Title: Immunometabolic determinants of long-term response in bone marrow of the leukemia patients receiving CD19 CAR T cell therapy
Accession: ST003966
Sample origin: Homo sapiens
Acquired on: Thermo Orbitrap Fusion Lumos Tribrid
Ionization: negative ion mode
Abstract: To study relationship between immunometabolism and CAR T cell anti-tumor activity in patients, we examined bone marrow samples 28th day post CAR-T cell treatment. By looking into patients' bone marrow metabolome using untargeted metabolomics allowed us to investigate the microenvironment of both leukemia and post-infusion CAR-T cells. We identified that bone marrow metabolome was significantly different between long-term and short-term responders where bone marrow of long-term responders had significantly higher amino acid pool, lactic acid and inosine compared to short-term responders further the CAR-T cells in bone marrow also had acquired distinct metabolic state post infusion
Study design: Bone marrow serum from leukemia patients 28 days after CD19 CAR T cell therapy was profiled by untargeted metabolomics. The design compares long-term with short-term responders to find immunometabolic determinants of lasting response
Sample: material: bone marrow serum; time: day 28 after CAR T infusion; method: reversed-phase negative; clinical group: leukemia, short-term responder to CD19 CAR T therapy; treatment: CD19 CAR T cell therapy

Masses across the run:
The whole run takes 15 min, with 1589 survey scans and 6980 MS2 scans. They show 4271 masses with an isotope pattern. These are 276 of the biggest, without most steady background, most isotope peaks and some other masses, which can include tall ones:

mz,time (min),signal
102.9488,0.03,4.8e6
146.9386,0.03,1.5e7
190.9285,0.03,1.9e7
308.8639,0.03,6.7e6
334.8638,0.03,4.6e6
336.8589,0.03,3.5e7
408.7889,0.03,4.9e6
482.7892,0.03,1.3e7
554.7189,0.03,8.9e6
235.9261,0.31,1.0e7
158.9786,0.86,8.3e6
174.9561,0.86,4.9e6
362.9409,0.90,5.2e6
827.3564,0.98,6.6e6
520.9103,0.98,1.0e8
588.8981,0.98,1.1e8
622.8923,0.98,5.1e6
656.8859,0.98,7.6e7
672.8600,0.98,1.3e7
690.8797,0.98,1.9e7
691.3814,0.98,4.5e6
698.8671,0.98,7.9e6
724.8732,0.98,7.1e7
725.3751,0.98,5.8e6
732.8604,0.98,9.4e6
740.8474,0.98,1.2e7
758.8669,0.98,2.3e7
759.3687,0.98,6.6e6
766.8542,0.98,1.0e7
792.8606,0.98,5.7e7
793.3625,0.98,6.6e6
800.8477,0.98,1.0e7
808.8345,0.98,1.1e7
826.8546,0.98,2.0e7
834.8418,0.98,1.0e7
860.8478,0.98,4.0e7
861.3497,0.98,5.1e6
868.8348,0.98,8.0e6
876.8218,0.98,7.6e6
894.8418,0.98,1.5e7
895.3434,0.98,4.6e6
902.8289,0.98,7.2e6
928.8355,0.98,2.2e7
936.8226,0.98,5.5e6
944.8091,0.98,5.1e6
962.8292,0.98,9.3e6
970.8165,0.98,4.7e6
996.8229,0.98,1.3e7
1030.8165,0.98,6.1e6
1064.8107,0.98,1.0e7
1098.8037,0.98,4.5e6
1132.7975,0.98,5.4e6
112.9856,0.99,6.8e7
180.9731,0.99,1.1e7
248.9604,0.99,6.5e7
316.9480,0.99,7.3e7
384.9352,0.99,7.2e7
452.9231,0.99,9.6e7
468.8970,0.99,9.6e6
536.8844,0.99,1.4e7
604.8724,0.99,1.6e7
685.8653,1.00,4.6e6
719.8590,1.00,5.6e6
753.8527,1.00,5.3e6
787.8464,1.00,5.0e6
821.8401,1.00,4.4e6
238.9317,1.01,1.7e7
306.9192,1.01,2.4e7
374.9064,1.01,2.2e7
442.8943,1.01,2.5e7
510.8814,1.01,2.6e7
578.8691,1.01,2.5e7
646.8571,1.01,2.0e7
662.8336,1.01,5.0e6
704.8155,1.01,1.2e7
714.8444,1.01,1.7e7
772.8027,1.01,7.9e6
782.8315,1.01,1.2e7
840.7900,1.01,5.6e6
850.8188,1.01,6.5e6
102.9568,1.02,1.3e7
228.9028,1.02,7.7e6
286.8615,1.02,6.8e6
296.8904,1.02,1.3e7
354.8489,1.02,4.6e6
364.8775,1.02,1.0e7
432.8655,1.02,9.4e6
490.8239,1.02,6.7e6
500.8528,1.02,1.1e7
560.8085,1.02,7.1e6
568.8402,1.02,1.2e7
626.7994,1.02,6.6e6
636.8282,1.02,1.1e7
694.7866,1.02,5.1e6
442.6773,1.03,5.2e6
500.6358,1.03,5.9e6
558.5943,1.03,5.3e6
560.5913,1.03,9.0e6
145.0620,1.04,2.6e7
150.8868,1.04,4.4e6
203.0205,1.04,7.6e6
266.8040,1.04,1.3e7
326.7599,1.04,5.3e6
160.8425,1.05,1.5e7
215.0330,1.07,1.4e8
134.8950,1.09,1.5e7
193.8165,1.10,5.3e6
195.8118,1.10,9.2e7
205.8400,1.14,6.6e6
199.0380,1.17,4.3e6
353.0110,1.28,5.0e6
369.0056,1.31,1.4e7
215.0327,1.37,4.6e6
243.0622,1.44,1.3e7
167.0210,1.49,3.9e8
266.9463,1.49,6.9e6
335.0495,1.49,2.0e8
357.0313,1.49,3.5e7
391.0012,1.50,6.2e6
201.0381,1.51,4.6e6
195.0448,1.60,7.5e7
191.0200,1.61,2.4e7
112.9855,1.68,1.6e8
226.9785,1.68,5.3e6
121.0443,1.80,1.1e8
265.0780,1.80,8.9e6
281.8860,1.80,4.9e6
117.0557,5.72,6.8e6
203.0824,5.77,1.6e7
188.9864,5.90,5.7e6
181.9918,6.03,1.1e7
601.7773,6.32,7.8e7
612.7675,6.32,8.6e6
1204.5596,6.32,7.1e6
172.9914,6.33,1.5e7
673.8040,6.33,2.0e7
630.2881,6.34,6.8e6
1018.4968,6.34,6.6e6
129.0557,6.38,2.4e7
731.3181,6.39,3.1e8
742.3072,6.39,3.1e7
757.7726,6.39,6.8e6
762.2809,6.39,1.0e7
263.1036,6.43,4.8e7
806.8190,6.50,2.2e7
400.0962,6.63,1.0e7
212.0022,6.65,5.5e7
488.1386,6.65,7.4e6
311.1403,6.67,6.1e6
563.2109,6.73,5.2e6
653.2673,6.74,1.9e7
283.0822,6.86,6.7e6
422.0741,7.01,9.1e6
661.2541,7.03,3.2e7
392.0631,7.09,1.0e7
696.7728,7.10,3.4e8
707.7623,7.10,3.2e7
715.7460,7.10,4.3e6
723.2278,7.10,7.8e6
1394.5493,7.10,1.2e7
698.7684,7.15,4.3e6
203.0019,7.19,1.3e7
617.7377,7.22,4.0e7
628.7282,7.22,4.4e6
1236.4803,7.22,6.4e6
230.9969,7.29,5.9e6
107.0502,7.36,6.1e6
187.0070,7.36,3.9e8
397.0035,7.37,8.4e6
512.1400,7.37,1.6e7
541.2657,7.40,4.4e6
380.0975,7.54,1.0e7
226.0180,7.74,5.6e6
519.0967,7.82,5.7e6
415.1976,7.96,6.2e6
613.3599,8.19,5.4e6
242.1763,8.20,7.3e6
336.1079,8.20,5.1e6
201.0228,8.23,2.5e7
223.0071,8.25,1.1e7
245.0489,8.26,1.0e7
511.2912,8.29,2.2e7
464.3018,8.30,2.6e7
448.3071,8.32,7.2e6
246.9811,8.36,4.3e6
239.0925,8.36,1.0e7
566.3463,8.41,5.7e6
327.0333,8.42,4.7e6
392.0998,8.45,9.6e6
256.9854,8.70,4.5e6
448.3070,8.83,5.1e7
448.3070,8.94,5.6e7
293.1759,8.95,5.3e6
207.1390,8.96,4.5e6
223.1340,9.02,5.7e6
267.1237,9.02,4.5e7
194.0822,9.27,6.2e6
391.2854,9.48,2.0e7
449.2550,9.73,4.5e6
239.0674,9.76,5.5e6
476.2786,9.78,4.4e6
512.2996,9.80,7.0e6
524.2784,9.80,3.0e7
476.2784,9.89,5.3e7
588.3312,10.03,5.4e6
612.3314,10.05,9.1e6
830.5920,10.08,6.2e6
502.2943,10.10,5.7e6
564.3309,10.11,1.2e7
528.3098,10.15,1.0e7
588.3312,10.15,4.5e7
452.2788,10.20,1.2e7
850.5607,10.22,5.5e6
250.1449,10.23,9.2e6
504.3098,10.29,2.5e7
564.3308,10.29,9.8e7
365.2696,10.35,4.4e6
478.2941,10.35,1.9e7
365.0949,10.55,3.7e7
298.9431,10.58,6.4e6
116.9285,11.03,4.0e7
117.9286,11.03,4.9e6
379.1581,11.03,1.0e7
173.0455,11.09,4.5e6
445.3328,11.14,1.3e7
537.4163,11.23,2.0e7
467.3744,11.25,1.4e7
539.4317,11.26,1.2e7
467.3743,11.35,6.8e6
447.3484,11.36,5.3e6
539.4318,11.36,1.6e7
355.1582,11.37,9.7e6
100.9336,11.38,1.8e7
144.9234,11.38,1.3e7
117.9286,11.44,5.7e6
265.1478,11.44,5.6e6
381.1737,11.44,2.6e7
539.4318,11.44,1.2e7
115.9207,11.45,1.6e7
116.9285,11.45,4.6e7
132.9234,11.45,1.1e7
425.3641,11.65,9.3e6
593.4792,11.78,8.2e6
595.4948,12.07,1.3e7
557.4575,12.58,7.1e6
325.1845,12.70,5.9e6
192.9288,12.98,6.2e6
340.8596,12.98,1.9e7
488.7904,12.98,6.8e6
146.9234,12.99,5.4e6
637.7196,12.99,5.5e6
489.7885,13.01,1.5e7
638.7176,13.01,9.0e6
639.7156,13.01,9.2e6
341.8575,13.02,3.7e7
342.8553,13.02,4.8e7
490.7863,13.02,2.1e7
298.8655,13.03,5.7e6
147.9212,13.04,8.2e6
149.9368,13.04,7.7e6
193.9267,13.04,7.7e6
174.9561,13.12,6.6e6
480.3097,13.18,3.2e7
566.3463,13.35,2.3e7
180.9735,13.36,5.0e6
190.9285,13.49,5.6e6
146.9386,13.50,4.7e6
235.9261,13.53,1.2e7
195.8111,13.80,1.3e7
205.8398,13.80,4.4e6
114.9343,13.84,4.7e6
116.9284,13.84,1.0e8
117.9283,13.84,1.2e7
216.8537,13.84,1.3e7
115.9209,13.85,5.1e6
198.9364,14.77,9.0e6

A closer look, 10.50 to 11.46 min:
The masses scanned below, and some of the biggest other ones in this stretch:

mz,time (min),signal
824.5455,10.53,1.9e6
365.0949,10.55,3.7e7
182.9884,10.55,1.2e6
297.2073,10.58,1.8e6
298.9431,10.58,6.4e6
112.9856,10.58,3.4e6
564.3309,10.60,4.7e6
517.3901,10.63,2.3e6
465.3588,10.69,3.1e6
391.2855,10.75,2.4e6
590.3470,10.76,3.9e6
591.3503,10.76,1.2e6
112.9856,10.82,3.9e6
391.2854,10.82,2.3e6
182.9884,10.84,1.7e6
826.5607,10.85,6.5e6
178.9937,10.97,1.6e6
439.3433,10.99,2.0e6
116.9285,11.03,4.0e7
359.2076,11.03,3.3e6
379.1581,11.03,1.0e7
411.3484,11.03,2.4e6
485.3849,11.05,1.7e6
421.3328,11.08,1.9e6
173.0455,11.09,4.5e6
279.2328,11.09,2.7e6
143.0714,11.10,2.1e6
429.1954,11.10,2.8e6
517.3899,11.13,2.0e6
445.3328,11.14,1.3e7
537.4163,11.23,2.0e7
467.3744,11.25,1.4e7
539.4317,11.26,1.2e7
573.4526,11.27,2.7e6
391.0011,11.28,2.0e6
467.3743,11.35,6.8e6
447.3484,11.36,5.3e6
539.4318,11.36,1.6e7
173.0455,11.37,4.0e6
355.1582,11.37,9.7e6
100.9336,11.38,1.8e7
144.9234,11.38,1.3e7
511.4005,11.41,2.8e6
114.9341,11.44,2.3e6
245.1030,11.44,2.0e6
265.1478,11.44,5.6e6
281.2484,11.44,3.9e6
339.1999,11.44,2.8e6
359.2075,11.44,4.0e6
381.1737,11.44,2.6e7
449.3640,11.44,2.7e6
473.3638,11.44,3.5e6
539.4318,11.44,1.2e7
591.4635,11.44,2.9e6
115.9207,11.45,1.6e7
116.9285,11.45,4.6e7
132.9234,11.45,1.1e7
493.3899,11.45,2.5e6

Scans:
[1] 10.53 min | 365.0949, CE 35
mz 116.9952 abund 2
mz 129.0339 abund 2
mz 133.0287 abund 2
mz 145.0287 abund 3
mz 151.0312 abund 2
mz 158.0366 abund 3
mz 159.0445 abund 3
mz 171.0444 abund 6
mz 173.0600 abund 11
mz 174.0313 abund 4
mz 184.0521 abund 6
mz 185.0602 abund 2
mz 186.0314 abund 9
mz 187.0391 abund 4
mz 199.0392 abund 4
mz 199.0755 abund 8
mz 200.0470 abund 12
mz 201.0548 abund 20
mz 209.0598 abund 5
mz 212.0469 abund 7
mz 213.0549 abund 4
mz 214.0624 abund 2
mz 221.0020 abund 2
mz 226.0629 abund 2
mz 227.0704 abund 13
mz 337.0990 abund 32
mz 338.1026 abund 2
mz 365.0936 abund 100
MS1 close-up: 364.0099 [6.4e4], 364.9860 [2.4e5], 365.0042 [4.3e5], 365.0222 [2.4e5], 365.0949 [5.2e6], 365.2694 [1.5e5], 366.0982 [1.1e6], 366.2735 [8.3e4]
Atovaquone, C22H19ClO3, [M-H]-, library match (level 2). SMILES O=C1C(=O)c2ccccc2C(O)=C1C1CCC(c2ccc(Cl)cc2)CC1. Class: Benzenoids > Naphthalenes.
Fragment ions: 145.0287 = C9H5O2-; 158.0366 = C10H6O2-•; 171.0444 = C11H7O2-; 173.0600 = C11H9O2-; 174.0313 = C10H6O3-•; 184.0521 = C12H8O2-•; 185.0602 = C12H9O2-; 186.0314 = C11H6O3-•; 199.0392 = C12H7O3-; 199.0755 = C13H11O2-; 200.0470 = C12H8O3-•; 201.0548 = C12H9O3-; 209.0598 = C14H9O2-; 212.0469 = C13H8O3-•; 213.0549 = C13H9O3-; 227.0704 = C14H11O3-; 337.0990 = C21H18ClO2- loss of CO; 365.0936 = C22H18ClO3- (precursor)

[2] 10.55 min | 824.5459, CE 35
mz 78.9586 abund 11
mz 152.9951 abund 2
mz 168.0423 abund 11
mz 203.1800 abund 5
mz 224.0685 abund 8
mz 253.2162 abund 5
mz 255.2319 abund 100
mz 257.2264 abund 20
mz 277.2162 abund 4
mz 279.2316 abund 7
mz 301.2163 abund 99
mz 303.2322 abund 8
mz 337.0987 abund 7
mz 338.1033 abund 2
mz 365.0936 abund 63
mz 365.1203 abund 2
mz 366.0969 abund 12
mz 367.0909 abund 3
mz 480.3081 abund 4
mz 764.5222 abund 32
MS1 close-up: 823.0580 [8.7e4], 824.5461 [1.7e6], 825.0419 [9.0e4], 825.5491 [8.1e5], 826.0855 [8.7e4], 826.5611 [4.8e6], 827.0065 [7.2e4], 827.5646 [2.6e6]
phosphatidylcholine; PC 16:0_20:5; C44H78NO8P; [M+HCOO]-.
Fragment ions: 78.9586 = O3P-; 168.0423 = C4H11NO4P-; 203.1800 = C15H23-; 224.0685 = C7H15NO5P-; 253.2162 = C16H29O2-; 255.2319 = C16H31O2-; 257.2264 = C19H29-; 277.2162 = C18H29O2-; 279.2316 = C18H31O2-; 301.2163 = C20H29O2-; 303.2322 = C20H31O2-; 337.0987 = C20H18O3P-; 365.0936 = C21H18O4P-; 480.3081 = C23H47NO7P-

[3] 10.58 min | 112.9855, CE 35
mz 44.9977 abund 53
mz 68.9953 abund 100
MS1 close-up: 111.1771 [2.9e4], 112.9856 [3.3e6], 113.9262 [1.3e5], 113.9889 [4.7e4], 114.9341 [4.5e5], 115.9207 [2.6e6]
Composition C2F3O2-; not identified further. Likely class: Carboxylic acids and derivatives. May be an in-source fragment.
Fragment ions: 68.9953 = CF3- loss of CO2

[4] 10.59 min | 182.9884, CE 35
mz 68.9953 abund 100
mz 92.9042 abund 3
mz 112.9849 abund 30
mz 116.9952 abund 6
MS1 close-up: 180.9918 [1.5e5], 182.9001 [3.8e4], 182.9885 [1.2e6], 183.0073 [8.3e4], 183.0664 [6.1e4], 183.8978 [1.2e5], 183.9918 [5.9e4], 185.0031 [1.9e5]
Composition C3HF6O2-; not identified further. Likely class: Organooxygen compounds.
Fragment ions: 68.9953 = CF3-; 112.9849 = C2F3O2- loss of CHF3

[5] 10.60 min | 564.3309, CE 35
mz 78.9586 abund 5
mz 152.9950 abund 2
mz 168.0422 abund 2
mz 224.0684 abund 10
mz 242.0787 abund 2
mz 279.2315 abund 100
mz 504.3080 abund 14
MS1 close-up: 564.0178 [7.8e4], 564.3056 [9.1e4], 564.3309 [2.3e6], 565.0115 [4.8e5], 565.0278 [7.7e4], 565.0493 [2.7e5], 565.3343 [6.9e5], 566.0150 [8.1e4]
Lipid: LPC 18:2 (C26H50NO7P, [M+HCOO]-). Double-bond position and branching are not determined.
Fragment ions: 78.9586 = O3P-; 224.0684 = C7H15NO5P-; 279.2315 = C18H31O2-; 504.3080 = C25H47NO7P- loss of C2H4O2

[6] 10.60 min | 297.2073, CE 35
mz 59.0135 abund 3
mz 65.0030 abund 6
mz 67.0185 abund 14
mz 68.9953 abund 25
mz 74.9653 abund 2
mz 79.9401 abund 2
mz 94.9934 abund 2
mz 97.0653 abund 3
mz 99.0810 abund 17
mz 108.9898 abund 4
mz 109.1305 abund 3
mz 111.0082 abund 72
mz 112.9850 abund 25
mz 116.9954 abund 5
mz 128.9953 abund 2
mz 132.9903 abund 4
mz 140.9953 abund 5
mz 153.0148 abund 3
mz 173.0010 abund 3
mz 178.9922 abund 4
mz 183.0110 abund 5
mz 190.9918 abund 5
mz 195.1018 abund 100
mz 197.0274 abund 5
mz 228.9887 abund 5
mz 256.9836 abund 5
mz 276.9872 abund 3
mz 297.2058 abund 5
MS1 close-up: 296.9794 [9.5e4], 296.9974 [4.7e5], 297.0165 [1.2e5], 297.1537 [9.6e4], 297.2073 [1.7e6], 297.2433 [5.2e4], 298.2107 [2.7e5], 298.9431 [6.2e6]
Formula candidates: C17H29O4-, score 0.74. Top candidate: [M-H]- of C17H30O4. If C17H29O4-: peaks explained: 195.1018 C11H15O3-, 111.0082 C5H3O3-, 99.0810 C6H11O-, 67.0185 C4H3O-, 65.0030 C4HO-.

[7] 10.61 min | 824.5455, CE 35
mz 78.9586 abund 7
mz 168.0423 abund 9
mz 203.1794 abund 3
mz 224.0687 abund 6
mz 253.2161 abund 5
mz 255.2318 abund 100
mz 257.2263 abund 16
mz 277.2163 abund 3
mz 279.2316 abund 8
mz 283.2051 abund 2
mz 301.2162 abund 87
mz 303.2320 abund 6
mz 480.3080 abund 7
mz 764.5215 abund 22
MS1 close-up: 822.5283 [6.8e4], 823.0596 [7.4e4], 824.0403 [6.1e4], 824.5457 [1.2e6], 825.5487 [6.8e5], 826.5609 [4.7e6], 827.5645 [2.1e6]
Lipid: PC 16:0_20:5 (C44H78NO8P, [M+HCOO]-).
Fragment ions: 78.9586 = O3P-; 168.0423 = C4H11NO4P-; 224.0687 = C7H15NO5P-; 253.2161 = C16H29O2-; 255.2318 = C16H31O2-; 257.2263 = C19H29-; 279.2316 = C18H31O2-; 301.2162 = C20H29O2-; 303.2320 = C20H31O2-; 480.3080 = C23H47NO7P-; 764.5215 = C43H75NO8P- loss of C2H4O2

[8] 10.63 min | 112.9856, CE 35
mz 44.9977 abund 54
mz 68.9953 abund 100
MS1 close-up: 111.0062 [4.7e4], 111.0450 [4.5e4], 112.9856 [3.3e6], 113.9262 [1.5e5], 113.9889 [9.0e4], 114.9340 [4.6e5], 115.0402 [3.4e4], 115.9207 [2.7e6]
Composition C2F3O2-; not identified further. Likely class: Carboxylic acids and derivatives. May be an in-source fragment.
Fragment ions: 68.9953 = CF3- loss of CO2

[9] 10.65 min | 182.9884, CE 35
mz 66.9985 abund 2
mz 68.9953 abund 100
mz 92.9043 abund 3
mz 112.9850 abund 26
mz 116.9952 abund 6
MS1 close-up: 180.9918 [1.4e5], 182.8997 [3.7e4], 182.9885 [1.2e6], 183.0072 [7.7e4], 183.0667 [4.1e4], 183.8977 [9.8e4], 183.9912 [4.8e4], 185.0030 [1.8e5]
Composition C3HF6O2-; not identified further. Likely class: Organooxygen compounds.
Fragment ions: 68.9953 = CF3-; 112.9850 = C2F3O2- loss of CHF3

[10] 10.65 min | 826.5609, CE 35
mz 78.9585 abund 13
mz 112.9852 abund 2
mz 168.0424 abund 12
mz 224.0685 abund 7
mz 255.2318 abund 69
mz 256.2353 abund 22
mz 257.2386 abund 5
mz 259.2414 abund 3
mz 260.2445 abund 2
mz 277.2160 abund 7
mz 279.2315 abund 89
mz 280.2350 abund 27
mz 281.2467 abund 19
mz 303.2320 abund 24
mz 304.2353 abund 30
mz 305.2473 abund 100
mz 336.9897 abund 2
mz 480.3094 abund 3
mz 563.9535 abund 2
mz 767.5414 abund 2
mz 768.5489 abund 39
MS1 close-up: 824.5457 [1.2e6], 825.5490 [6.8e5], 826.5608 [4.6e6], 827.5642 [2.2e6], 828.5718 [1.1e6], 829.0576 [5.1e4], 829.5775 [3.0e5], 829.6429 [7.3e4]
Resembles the [M+HCOO]- spectrum of PC 36:3 (m/z 828.5760); the precursor differs by -H2. That gives C44H80NO8P ([M+HCOO]-). The link is tentative.
Fragment ions: 168.0424 = C4H11NO4P-; 224.0685 = C7H15NO5P-; 255.2318 = C16H31O2-; 277.2160 = C18H29O2-; 279.2315 = C18H31O2-; 281.2467 = C18H33O2-; 303.2320 = C20H31O2-; 305.2473 = C20H33O2-; 768.5489 = C43H79NO8P- loss of C2H2O2

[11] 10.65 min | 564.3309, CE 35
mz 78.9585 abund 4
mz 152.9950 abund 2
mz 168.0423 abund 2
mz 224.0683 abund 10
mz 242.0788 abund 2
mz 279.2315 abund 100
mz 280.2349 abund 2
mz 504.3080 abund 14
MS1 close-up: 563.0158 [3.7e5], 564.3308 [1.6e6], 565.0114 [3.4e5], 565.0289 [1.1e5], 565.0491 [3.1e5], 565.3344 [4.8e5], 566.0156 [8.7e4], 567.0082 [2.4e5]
Fragments are those of a lysophosphatidylcholine. Mass fits LPC 18:2, C26H50NO7P, as [M+HCOO]-.
Fragment ions: 78.9585 = O3P-; 224.0683 = C7H15NO5P-; 279.2315 = C18H31O2-; 504.3080 = C25H47NO7P- loss of C2H4O2

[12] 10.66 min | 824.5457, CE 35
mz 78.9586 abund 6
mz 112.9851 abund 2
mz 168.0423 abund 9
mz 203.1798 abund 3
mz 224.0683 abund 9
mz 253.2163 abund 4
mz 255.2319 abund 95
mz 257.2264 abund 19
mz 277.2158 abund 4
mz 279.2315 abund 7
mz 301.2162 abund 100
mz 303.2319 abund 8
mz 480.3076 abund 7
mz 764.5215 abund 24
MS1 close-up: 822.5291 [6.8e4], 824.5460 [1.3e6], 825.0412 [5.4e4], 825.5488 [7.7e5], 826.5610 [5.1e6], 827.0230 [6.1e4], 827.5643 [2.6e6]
Lipid: PC 16:0_20:5 (C44H78NO8P, [M+HCOO]-). Chain lengths come from the fragments; sn-positions and double-bond positions are open.
Fragment ions: 78.9586 = O3P-; 168.0423 = C4H11NO4P-; 224.0683 = C7H15NO5P-; 253.2163 = C16H29O2-; 255.2319 = C16H31O2-; 257.2264 = C19H29-; 279.2315 = C18H31O2-; 301.2162 = C20H29O2-; 303.2319 = C20H31O2-; 480.3076 = C23H47NO7P-; 764.5215 = C43H75NO8P- loss of C2H4O2

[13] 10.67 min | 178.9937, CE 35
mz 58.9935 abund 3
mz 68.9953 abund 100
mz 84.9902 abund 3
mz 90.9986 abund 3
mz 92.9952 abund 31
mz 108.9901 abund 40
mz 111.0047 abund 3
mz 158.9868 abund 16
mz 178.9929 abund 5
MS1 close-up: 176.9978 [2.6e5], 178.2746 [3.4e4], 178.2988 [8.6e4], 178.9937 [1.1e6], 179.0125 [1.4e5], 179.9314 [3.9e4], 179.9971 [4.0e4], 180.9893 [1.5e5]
Composition C4HF6O-; not identified further.
Fragment ions: 68.9953 = CF3-; 92.9952 = C3F3- loss of CHF3O; 108.9901 = C3F3O- loss of CHF3; 158.9868 = C4F5O- loss of HF; 178.9929 = C4HF6O- (precursor)

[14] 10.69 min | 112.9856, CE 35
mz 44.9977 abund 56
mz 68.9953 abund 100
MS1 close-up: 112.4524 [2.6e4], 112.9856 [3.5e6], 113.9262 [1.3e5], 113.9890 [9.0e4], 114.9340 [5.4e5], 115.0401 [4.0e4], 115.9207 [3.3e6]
Composition C2F3O2-; not identified further. Likely class: Carboxylic acids and derivatives. May be an in-source fragment.
Fragment ions: 68.9953 = CF3- loss of CO2

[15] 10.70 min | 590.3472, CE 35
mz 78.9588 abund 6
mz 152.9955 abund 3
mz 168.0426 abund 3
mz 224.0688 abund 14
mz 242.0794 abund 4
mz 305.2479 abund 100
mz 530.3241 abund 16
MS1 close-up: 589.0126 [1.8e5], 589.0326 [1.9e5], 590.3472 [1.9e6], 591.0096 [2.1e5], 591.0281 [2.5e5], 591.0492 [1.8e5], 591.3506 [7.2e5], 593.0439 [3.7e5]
Fragments are those of a lysophosphatidylcholine. Mass fits LPC 20:3, C28H52NO7P, as [M+HCOO]-.
Fragment ions: 78.9588 = O3P-; 224.0688 = C7H15NO5P-; 305.2479 = C20H33O2-

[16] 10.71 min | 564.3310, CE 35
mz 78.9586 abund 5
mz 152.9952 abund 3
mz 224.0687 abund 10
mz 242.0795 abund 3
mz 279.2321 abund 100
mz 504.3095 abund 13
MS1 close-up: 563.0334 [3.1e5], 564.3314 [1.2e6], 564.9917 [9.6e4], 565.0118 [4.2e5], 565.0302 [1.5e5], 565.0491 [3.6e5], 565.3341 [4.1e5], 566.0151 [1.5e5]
lysophosphatidylcholine; LPC 18:2; C26H50NO7P; [M+HCOO]-.
Fragment ions: 78.9586 = O3P-; 224.0687 = C7H15NO5P-; 279.2321 = C18H31O2-

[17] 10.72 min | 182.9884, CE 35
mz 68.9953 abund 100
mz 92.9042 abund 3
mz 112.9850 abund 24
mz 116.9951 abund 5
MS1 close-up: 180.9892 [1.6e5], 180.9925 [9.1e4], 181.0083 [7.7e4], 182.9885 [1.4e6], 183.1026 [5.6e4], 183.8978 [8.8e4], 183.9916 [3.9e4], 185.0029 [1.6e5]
Composition C3HF6O2-; not identified further. Likely class: Organooxygen compounds.
Fragment ions: 68.9953 = CF3-; 112.9850 = C2F3O2- loss of CHF3

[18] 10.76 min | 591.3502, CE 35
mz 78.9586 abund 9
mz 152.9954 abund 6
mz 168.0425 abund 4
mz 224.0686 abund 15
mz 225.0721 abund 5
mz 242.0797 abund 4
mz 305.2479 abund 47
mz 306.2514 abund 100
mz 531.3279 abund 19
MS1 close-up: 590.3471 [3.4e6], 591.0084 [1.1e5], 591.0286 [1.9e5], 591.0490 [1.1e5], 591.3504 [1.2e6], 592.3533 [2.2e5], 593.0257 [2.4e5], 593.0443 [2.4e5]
Composition C29H53NO9P-; not identified further. What was isolated is the M+1 isotope of that ion.

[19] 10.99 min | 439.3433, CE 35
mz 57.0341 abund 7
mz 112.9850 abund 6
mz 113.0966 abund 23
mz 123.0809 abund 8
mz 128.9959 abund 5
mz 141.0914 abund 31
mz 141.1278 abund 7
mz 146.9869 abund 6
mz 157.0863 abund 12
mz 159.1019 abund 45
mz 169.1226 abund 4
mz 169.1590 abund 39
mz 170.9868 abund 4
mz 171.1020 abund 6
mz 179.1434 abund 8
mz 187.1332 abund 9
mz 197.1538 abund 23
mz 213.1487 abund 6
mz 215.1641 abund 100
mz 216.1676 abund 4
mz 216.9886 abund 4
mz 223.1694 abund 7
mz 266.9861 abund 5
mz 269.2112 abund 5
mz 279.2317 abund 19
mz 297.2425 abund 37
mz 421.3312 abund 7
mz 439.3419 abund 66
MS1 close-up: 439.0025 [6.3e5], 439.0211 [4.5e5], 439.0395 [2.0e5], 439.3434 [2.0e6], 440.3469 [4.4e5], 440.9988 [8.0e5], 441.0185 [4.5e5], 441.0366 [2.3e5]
Ion C26H47O5-, likely [M-H]- of C26H48O5; structure open.
Fragment ions: 57.0341 = C3H5O-; 113.0966 = C7H13O-; 123.0809 = C8H11O-; 141.0914 = C8H13O2-; 141.1278 = C9H17O-; 157.0863 = C8H13O3-; 159.1019 = C8H15O3-; 169.1226 = C10H17O2-; 169.1590 = C11H21O-; 171.1020 = C9H15O3-; 179.1434 = C12H19O-; 187.1332 = C10H19O3-; 197.1538 = C12H21O2-; 213.1487 = C12H21O3-; 215.1641 = C12H23O3-; 223.1694 = C14H23O2-; 269.2112 = C16H29O3-; 279.2317 = C18H31O2-; 297.2425 = C18H33O3-; 421.3312 = C26H45O4- loss of H2O; 439.3419 = C26H47O5- (precursor)

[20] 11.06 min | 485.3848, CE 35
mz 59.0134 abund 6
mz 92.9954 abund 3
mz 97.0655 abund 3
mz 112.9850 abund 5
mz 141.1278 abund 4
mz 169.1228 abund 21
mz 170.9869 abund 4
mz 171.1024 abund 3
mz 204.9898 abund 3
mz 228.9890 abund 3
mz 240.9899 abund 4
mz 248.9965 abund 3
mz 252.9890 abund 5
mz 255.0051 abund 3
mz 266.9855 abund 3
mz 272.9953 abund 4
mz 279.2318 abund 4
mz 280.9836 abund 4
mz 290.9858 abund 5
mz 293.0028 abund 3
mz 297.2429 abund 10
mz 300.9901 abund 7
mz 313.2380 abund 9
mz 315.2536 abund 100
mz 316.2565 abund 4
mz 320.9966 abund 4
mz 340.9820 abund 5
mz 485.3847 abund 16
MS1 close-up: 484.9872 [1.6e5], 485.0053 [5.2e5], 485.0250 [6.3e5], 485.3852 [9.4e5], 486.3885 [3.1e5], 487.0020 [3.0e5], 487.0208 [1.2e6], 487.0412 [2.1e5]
Composition C28H53O6-; not identified further. The spectrum may be mixed.

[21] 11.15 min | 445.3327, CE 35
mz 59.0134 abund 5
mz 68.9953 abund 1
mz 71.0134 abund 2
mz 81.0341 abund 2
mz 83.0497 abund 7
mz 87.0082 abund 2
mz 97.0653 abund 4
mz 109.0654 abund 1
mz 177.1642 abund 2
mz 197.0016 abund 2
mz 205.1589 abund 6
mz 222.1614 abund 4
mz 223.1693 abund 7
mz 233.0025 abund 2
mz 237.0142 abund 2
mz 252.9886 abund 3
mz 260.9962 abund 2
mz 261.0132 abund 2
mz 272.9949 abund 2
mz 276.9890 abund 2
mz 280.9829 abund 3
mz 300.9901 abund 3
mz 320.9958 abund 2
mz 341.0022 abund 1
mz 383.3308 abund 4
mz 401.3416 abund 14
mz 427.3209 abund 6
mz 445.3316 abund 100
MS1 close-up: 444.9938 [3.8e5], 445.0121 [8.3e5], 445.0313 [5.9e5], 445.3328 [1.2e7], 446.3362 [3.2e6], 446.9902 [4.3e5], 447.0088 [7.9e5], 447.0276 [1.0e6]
Ion C28H45O4-, likely [M-H]- of C28H46O4; structure open.
Fragment ions: 59.0134 = C2H3O2-; 71.0134 = C3H3O2-; 81.0341 = C5H5O-; 83.0497 = C5H7O-; 87.0082 = C3H3O3-; 97.0653 = C6H9O-; 109.0654 = C7H9O-; 177.1642 = C13H21-; 205.1589 = C14H21O-; 222.1614 = C14H22O2-•; 223.1693 = C14H23O2-; 383.3308 = C27H43O- loss of CH2O3; 401.3416 = C27H45O2- loss of CO2; 445.3316 = C28H45O4- (precursor)

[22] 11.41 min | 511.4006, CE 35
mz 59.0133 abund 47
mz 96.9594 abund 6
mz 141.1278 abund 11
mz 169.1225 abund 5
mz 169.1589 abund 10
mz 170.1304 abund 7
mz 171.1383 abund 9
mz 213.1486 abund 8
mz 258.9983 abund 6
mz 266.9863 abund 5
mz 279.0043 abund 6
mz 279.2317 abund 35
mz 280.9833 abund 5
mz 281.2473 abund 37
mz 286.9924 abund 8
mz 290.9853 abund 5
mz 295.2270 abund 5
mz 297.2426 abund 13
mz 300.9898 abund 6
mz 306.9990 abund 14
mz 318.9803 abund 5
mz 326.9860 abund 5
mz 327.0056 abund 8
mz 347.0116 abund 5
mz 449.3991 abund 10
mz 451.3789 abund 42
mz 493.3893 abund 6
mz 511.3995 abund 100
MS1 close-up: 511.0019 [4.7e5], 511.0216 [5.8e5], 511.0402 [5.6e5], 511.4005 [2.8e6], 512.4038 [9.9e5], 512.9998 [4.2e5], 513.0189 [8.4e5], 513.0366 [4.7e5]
Composition C30H55O6-; not identified further.
Fragment ions: 59.0133 = C2H3O2-; 141.1278 = C9H17O-; 169.1225 = C10H17O2-; 169.1589 = C11H21O-; 171.1383 = C10H19O2-; 213.1486 = C12H21O3-; 279.2317 = C18H31O2-; 281.2473 = C18H33O2-; 295.2270 = C18H31O3-; 297.2426 = C18H33O3-; 511.3995 = C30H55O6- (precursor)

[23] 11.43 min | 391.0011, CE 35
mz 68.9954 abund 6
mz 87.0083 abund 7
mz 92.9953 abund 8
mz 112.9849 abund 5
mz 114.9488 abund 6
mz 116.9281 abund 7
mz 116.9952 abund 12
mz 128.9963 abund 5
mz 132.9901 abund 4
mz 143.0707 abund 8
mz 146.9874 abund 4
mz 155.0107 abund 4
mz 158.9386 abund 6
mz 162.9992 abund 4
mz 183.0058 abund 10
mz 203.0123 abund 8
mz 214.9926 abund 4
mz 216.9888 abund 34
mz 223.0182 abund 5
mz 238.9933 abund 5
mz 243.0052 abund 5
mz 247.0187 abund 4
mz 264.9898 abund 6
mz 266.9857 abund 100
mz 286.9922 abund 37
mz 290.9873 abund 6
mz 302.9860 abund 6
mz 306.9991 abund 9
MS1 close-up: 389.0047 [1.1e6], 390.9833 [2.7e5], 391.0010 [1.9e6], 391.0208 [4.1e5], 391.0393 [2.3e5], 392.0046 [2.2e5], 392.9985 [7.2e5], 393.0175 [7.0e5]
Unknown.

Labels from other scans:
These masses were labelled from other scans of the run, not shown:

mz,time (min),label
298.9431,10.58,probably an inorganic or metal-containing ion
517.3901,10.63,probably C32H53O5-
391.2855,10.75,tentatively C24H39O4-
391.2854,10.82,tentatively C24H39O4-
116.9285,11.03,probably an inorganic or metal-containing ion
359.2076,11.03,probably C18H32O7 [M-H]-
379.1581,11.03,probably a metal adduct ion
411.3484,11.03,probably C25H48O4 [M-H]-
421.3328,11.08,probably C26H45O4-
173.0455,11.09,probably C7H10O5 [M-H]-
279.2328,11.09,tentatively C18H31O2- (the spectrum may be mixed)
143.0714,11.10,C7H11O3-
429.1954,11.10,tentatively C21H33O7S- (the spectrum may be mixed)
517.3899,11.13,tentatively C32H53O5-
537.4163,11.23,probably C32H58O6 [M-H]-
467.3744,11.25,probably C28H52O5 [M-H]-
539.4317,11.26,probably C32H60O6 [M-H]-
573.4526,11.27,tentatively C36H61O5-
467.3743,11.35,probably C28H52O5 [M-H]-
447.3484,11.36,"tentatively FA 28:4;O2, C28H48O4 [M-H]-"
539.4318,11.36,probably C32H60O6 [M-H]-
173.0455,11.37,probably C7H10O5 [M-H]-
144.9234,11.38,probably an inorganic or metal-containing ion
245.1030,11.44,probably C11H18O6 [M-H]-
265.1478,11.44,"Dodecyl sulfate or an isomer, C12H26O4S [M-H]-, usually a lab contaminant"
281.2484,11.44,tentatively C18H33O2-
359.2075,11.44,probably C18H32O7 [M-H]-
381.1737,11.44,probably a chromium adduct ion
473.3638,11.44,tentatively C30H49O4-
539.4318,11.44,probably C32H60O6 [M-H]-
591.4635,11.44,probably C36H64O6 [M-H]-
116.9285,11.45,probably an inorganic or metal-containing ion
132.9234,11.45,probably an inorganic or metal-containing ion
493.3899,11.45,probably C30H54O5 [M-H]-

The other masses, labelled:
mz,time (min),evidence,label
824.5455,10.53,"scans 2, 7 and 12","PC 16:0_20:5, C44H78NO8P [M+HCOO]-"
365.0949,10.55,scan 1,"putatively Atovaquone, C22H19ClO3 [M-H]-"
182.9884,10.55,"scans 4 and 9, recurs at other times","C3HF6O2- (perhaps background, or a peak's tail)"
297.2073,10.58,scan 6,unknown
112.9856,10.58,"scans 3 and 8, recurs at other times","C2F3O2- (perhaps background, or a peak's tail)"
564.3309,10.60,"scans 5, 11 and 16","LPC 18:2, C26H50NO7P [M+HCOO]-"
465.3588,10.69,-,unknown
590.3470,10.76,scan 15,"LPC 20:3, C28H52NO7P [M+HCOO]-"
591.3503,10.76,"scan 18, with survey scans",probably an isotope peak of 590.3470
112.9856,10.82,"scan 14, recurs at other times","C2F3O2- (perhaps background, or a peak's tail)"
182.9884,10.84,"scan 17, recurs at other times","C3HF6O2- (perhaps background, or a peak's tail)"
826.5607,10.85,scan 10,probably C44H80NO8P [M+HCOO]-
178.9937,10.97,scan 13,C4HF6O-
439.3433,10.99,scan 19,probably C26H48O5 [M-H]-
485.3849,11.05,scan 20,probably C28H53O6- (the spectrum may be mixed)
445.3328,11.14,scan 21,probably C28H46O4 [M-H]-
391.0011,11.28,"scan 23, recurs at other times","unknown (perhaps background, or a peak's tail)"
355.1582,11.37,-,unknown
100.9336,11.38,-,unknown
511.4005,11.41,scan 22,C30H55O6-
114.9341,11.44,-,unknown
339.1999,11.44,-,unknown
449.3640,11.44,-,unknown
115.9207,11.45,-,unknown